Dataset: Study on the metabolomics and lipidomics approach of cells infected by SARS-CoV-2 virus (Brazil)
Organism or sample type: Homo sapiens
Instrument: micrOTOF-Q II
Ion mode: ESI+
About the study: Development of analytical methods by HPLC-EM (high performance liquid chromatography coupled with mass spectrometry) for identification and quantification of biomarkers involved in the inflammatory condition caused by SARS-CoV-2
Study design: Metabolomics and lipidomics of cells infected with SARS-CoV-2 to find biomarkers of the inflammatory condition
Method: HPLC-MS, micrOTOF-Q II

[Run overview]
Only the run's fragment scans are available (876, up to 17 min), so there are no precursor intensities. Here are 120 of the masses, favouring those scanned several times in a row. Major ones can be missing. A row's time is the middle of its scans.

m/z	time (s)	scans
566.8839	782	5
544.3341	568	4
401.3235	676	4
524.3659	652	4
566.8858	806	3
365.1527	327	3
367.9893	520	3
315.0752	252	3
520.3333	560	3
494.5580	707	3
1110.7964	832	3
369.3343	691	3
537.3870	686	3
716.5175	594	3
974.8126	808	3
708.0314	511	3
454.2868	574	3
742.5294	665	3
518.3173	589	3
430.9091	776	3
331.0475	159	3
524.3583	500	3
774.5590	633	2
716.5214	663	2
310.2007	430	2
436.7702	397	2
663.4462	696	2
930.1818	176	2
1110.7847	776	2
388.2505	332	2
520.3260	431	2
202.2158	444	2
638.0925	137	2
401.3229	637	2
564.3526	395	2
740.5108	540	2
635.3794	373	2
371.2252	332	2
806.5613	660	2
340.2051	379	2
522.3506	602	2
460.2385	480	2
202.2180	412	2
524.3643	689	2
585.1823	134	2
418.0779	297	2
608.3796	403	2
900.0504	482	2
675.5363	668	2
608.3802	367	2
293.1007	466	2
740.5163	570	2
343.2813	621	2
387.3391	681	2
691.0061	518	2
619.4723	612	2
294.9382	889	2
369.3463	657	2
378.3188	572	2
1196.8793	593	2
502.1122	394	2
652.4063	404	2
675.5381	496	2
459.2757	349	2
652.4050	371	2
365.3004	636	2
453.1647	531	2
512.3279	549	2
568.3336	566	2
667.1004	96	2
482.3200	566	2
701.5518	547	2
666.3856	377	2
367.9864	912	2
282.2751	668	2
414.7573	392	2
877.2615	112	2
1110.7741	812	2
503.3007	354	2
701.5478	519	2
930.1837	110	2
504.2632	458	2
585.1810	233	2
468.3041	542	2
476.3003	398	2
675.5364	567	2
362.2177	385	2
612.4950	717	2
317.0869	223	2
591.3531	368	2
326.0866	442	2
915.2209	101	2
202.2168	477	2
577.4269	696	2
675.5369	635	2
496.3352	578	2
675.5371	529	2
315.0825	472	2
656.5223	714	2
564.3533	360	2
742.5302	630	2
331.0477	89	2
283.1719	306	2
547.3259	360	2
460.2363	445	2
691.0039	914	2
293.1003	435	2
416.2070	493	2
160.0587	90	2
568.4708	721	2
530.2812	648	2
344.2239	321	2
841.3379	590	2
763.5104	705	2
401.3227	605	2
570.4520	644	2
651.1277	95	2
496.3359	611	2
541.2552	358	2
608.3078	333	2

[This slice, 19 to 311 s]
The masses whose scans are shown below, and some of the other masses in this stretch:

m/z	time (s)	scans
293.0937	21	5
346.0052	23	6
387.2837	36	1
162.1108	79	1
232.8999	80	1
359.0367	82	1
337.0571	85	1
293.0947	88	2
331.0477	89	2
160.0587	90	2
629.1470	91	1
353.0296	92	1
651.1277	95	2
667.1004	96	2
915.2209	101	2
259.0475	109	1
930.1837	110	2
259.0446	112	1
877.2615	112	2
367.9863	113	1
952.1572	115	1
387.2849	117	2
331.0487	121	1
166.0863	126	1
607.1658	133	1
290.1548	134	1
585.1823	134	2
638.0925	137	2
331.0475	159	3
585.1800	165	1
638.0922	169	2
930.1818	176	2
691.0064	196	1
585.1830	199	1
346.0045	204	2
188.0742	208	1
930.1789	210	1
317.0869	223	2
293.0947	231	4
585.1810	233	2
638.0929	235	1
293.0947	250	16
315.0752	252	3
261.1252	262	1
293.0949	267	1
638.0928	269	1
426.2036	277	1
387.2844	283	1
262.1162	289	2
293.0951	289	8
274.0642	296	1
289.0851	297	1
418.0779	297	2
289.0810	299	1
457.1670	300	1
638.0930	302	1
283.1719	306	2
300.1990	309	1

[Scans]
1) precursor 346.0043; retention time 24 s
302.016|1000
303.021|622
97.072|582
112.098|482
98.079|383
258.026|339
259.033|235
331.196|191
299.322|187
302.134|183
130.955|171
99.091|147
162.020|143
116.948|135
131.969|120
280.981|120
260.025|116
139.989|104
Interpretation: Losses from the precursor: CO2 to 302.016. Fragments with one fitting formula: 99.091 C5H11N2+. Formula: undetermined. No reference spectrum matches.

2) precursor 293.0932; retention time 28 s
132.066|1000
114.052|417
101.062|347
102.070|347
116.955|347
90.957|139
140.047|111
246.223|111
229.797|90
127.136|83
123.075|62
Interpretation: Best ion formula, uncertain: C10H17N2O8+. This scan alone may not settle the call.

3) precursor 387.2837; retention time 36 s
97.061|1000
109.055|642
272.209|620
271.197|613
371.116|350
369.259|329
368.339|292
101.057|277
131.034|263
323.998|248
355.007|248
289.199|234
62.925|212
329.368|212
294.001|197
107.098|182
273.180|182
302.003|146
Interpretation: Best ion formula, uncertain: C25H39O3+. This scan alone may not settle the call. Some main peaks are unassigned, so the spectrum may be mixed.

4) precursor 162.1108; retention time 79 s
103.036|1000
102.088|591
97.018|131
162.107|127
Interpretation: Best ion formula, uncertain: C7H16NO3+. Some main peaks are unassigned, so the spectrum may be mixed.

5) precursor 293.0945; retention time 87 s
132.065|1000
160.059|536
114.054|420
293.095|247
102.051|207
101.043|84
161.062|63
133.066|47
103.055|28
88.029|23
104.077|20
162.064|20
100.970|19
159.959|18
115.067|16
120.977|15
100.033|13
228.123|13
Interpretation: Likely EDTA, O=C(O)CN(CCN(CC(=O)O)CC(=O)O)CC(=O)O (C10H16N2O8, [M+H]+). Likely class: Carboxylic acids and derivatives.
Annotated peaks:
  114.054 C5H8NO2+
  132.065 C5H10NO3+
  160.059 C6H10NO4+ (piece *CCN(CC(=O)O)CC(=O)O)
  293.095 C10H17N2O8+ precursor
Structure candidates for C10H16N2O8 [M+H]+, most likely first:
  EDTA, O=C(O)CN(CCN(CC(=O)O)CC(=O)O)CC(=O)O, p=0.89
  not listed, p=0.11

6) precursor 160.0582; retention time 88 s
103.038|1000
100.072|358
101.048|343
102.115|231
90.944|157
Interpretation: Best ion formula, uncertain: C6H10NO4+. This scan alone may not settle the call.

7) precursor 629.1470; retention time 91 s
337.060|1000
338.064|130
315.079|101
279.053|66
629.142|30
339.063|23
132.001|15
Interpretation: Formula candidates: C30H29O15+ 0.38. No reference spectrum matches.

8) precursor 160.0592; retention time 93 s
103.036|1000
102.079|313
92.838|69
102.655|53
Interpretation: Best ion formula, uncertain: C6H10NO4+. This scan alone may not settle the call. Some main peaks are unassigned, so the spectrum may be mixed.

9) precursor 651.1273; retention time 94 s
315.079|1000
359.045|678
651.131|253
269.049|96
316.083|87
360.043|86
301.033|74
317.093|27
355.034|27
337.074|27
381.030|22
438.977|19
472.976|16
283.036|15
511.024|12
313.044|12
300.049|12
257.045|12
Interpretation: Formula candidates: C30H28NaO15+ 0.13. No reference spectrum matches.

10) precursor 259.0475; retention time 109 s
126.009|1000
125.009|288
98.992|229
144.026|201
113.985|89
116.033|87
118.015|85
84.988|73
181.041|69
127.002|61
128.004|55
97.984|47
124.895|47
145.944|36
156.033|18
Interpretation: Likely formula C8H10N4O4S ([M+H]+, ion C8H11N4O4S+). This scan alone may not settle the call.
Annotated peaks:
  127.002 C5H3O4+
Structure candidates for C8H10N4O4S [M+H]+, most likely first:
  CON=C(C(=O)NCC(=O)O)c1csc(N)n1 (in silico), p=0.14
  not listed, p=0.86

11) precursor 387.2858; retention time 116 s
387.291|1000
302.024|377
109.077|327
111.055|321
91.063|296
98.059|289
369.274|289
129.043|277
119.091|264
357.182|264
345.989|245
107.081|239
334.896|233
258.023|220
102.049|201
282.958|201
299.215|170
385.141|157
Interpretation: Losses from the precursor: H2O to 369.274. Fragments with one fitting formula: 111.055 C5H7N2O+. Formula: undetermined. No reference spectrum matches.

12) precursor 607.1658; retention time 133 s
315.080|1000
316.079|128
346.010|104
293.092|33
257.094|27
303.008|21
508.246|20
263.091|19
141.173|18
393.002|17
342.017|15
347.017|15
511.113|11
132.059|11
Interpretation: Likely EDTA, O=C(O)CN(CCN(CC(=O)O)CC(=O)O)CC(=O)O (C10H16N2O8, [2M+Na]+). Likely class: Carboxylic acids and derivatives. This ion alone may not settle the call.
Annotated peaks:
  346.010 C8H9N3NaO11+

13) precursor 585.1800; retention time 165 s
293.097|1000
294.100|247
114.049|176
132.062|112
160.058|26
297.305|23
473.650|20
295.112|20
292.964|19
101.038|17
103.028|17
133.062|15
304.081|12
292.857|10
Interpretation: Best ion formula, uncertain: C20H33N4O16+. This scan alone may not settle the call.
Annotated peaks:
  293.097 C10H17N2O8+

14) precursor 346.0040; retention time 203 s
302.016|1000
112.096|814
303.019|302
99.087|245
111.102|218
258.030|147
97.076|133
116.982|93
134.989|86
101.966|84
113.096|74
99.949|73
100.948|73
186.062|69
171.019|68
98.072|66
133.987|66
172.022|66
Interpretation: Losses from the precursor: CO2 to 302.016. Fragments with one fitting formula: 97.076 C5H9N2+. Formula: undetermined. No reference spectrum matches.

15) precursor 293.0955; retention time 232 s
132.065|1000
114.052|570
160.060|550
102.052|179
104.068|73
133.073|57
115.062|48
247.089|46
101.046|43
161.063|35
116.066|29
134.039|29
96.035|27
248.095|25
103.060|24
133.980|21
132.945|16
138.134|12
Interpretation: EDTA, O=C(O)CN(CCN(CC(=O)O)CC(=O)O)CC(=O)O; C10H16N2O8, [M+H]+. No standard was run. Likely class: Carboxylic acids and derivatives.
Annotated peaks:
  132.065 C5H10NO3+
  160.060 C6H10NO4+ (piece *CCN(CC(=O)O)CC(=O)O)
Structure candidates for C10H16N2O8 [M+H]+, most likely first:
  EDTA, O=C(O)CN(CCN(CC(=O)O)CC(=O)O)CC(=O)O, p=0.94
  not listed, p=0.06

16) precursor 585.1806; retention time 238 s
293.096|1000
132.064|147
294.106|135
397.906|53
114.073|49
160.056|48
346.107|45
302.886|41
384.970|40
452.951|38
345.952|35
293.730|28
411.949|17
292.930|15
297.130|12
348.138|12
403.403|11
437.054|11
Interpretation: The ion is C20H33N4O16+. Likely class: Carboxylic acids and derivatives.
Annotated peaks:
  132.064 C5H10NO3+
  293.096 C10H17N2O8+
  294.106 C13H16N3O5+
  346.107 C9H20N3O11+

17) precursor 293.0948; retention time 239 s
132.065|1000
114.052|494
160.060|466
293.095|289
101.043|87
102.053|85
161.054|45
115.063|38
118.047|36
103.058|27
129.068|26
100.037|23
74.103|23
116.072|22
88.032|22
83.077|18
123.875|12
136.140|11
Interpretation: EDTA, O=C(O)CN(CCN(CC(=O)O)CC(=O)O)CC(=O)O; C10H16N2O8, [M+H]+. No standard was run. Likely class: Carboxylic acids and derivatives.
Annotated peaks:
  102.053 C4H8NO2+
  132.065 C5H10NO3+
  160.060 C6H10NO4+ (piece *CCN(CC(=O)O)CC(=O)O)
  161.054 C5H9N2O4+
  293.095 C10H17N2O8+ precursor
Structure candidates for C10H16N2O8 [M+H]+, most likely first:
  EDTA, O=C(O)CN(CCN(CC(=O)O)CC(=O)O)CC(=O)O, p=0.93
  not listed, p=0.07

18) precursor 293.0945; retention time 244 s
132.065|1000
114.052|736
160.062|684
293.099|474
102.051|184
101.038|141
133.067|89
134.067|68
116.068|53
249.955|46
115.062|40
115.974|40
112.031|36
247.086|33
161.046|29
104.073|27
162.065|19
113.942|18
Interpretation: EDTA, O=C(O)CN(CCN(CC(=O)O)CC(=O)O)CC(=O)O; C10H16N2O8, [M+H]+. No standard was run. Likely class: Carboxylic acids and derivatives.
Annotated peaks:
  101.038 C8H5+
  132.065 C5H10NO3+
  160.062 C9H8N2O+•
  293.099 C10H17N2O8+ precursor
Structure candidates for C10H16N2O8 [M+H]+, most likely first:
  EDTA, O=C(O)CN(CCN(CC(=O)O)CC(=O)O)CC(=O)O, p=0.93
  not listed, p=0.07

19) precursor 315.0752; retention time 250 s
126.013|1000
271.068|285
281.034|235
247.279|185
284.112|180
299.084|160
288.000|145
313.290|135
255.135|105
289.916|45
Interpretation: Best ion formula, uncertain: C10H16N2NaO8+. This scan alone may not settle the call.

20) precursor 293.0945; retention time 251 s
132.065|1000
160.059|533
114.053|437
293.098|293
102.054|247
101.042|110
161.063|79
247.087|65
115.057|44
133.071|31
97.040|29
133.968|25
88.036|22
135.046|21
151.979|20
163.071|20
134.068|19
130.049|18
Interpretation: Likely EDTA, O=C(O)CN(CCN(CC(=O)O)CC(=O)O)CC(=O)O (C10H16N2O8, [M+H]+). Likely class: Carboxylic acids and derivatives.
Annotated peaks:
  102.054 C4H8NO2+
  114.053 C5H8NO2+
  132.065 C5H10NO3+
  160.059 C6H10NO4+ (piece *CCN(CC(=O)O)CC(=O)O)
  293.098 C10H17N2O8+ precursor
Structure candidates for C10H16N2O8 [M+H]+, most likely first:
  EDTA, O=C(O)CN(CCN(CC(=O)O)CC(=O)O)CC(=O)O, p=0.89
  not listed, p=0.11

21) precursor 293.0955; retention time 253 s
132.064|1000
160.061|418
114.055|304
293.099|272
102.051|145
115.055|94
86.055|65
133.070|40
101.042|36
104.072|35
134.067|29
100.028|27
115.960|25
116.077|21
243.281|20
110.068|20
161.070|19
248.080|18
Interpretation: EDTA, O=C(O)CN(CCN(CC(=O)O)CC(=O)O)CC(=O)O; C10H16N2O8, [M+H]+. No standard was run. Likely class: Carboxylic acids and derivatives.
Annotated peaks:
  114.055 C5H8NO2+
  132.064 C5H10NO3+
  160.061 C6H10NO4+ (piece *CCN(CC(=O)O)CC(=O)O)
  293.099 C10H17N2O8+ precursor
Structure candidates for C10H16N2O8 [M+H]+, most likely first:
  EDTA, O=C(O)CN(CCN(CC(=O)O)CC(=O)O)CC(=O)O, p=0.94
  not listed, p=0.06

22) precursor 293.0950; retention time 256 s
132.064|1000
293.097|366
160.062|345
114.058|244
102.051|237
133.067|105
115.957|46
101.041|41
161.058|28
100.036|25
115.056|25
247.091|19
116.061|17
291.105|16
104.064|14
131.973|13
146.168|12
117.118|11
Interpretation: EDTA, O=C(O)CN(CCN(CC(=O)O)CC(=O)O)CC(=O)O; C10H16N2O8, [M+H]+. No standard was run. Likely class: Carboxylic acids and derivatives.
Annotated peaks:
  132.064 C5H10NO3+
  160.062 C9H8N2O+•
  293.097 C10H17N2O8+ precursor
Structure candidates for C10H16N2O8 [M+H]+, most likely first:
  EDTA, O=C(O)CN(CCN(CC(=O)O)CC(=O)O)CC(=O)O, p=0.95
  not listed, p=0.05

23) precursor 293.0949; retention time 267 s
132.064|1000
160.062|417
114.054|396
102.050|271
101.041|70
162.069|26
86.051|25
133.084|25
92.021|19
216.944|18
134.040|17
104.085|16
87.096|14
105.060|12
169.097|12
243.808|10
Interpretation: EDTA, O=C(O)CN(CCN(CC(=O)O)CC(=O)O)CC(=O)O; C10H16N2O8, [M+H]+. No standard was run. Likely class: Carboxylic acids and derivatives.
Annotated peaks:
  114.054 C5H8NO2+
  132.064 C5H10NO3+
  160.062 C9H8N2O+•
Structure candidates for C10H16N2O8 [M+H]+, most likely first:
  EDTA, O=C(O)CN(CCN(CC(=O)O)CC(=O)O)CC(=O)O, p=0.94
  not listed, p=0.06

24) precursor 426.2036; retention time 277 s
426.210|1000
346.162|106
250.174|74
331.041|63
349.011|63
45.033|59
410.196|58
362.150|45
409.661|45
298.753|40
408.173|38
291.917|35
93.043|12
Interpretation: Losses from the precursor: C6H8O6 to 250.174. Fragments with one fitting formula: 45.033 C2H5O+. Formula: undetermined. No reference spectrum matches.

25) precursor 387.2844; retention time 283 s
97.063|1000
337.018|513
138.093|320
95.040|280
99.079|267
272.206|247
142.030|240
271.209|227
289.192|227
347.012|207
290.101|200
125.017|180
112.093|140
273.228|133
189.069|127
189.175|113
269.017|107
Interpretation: Best ion formula, uncertain: C25H39O3+. This scan alone may not settle the call. Some main peaks are unassigned, so the spectrum may be mixed.

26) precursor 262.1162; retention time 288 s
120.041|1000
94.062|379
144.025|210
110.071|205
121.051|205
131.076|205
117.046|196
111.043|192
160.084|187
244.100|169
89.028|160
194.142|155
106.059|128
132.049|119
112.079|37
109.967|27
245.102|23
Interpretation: Best ion formula, uncertain: C13H16N3O3+. This scan alone may not settle the call.

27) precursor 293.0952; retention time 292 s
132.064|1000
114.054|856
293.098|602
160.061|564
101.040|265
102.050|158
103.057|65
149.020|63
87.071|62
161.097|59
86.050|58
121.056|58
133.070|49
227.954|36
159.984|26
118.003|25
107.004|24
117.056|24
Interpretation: EDTA, O=C(O)CN(CCN(CC(=O)O)CC(=O)O)CC(=O)O; C10H16N2O8, [M+H]+. No standard was run. Likely class: Carboxylic acids and derivatives.
Annotated peaks:
  114.054 C5H8NO2+
  132.064 C5H10NO3+
  160.061 C9H8N2O+•
  293.098 C10H17N2O8+ precursor
Structure candidates for C10H16N2O8 [M+H]+, most likely first:
  EDTA, O=C(O)CN(CCN(CC(=O)O)CC(=O)O)CC(=O)O, p=0.93
  not listed, p=0.07

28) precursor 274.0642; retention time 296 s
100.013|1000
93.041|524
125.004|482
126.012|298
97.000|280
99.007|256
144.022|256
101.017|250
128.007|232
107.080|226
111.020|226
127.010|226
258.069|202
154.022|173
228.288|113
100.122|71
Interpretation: Losses from the precursor: C6H10O4 to 128.007. Fragments with one fitting formula: 107.080 C3H11N2O2+. Formula candidates: C10H13FN3O3S+ 0.16. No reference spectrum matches.

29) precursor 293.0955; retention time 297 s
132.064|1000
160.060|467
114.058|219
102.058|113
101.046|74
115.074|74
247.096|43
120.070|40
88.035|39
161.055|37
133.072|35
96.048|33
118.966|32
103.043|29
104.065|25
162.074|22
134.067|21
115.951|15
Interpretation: EDTA, O=C(O)CN(CCN(CC(=O)O)CC(=O)O)CC(=O)O; C10H16N2O8, [M+H]+. No standard was run. Likely class: Carboxylic acids and derivatives.
Annotated peaks:
  115.074 C6H11O2+
  132.064 C5H10NO3+
  160.060 C6H10NO4+ (piece *CCN(CC(=O)O)CC(=O)O)
Structure candidates for C10H16N2O8 [M+H]+, most likely first:
  EDTA, O=C(O)CN(CCN(CC(=O)O)CC(=O)O)CC(=O)O, p=0.91
  not listed, p=0.09

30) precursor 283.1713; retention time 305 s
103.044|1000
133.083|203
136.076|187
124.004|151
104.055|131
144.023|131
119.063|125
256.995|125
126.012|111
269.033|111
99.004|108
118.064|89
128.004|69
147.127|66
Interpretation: Best ion formula, uncertain: C12H27O7+. This scan alone may not settle the call. Some main peaks are unassigned, so the spectrum may be mixed.

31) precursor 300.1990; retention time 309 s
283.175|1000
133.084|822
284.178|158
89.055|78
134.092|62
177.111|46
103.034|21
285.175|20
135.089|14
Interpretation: Hexaethylene glycol, OCCOCCOCCOCCOCCOCCO; C12H26O7, [M+NH4]+. No standard was run. Likely class: Organooxygen compounds.
Annotated peaks:
  133.084 C6H13O3+ (piece *CCOCCOCCO)
  283.175 C12H27O7+
Structure candidates for C12H26O7 [M+NH4]+, most likely first:
  Hexaethylene glycol, OCCOCCOCCOCCOCCOCCO, p=0.94
  not listed, p=0.06

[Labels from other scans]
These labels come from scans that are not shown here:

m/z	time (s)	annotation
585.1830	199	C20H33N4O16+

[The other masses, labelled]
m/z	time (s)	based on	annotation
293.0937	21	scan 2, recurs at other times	tentatively C10H17N2O8+ (perhaps background, or a peak's tail)
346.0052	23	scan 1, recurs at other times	unknown (perhaps background, or a peak's tail)
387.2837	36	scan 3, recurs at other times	tentatively C25H39O3+ (the spectrum may be mixed) (perhaps background, or a peak's tail)
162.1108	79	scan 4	tentatively C7H16NO3+ (the spectrum may be mixed)
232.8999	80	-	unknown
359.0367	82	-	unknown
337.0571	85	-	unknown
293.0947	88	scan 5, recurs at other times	likely EDTA, C10H16N2O8 [M+H]+, usually a lab contaminant (perhaps background, or a peak's tail)
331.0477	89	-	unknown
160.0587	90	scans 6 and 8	tentatively C6H10NO4+
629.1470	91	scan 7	unknown
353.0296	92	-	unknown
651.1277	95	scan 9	unknown
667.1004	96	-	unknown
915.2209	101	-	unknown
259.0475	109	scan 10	probably C8H10N4O4S [M+H]+
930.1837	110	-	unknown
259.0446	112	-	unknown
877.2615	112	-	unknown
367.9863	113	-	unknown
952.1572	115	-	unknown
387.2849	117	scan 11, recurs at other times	unknown (perhaps background, or a peak's tail)
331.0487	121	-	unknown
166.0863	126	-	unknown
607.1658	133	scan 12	likely EDTA, C10H16N2O8 [2M+Na]+, usually a lab contaminant
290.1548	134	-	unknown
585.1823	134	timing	probably [2M+H]+ of the molecule that gives 607.1658 (likely EDTA), usually a lab contaminant
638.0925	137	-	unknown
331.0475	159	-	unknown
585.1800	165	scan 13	tentatively C20H33N4O16+
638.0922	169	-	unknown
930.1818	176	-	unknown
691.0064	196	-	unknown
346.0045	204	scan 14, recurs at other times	unknown (perhaps background, or a peak's tail)
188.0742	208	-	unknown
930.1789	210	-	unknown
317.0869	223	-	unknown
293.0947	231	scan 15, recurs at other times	EDTA, C10H16N2O8 [M+H]+, usually a lab contaminant (perhaps background, or a peak's tail)
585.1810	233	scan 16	C20H33N4O16+
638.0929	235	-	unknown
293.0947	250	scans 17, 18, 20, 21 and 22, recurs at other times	EDTA, C10H16N2O8 [M+H]+, usually a lab contaminant (perhaps background, or a peak's tail)
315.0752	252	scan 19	tentatively C10H16N2NaO8+
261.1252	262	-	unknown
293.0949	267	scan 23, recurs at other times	EDTA, C10H16N2O8 [M+H]+, usually a lab contaminant (perhaps background, or a peak's tail)
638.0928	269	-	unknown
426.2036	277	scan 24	unknown
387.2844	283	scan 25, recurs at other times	tentatively C25H39O3+ (the spectrum may be mixed) (perhaps background, or a peak's tail)
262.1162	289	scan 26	tentatively C13H16N3O3+
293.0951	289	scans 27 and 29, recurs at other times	EDTA, C10H16N2O8 [M+H]+, usually a lab contaminant (perhaps background, or a peak's tail)
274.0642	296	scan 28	unknown
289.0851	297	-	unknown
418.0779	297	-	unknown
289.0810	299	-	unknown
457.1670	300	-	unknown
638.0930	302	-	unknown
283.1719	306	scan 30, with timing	probably [M+H]+ of the molecule that gives 300.1990 (Hexaethylene glycol), usually a lab contaminant
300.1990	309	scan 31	Hexaethylene glycol, C12H26O7 [M+NH4]+, usually a lab contaminant

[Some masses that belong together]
- At 133 s, 2 masses probably come from one molecule, likely EDTA (C10H16N2O8), usually a lab contaminant: 607.1658 [2M+Na]+ and 585.1823 [2M+H]+.
- At 309 s, 2 masses probably come from one molecule, Hexaethylene glycol (C12H26O7), usually a lab contaminant: 300.1990 [M+NH4]+ and 283.1719 [M+H]+.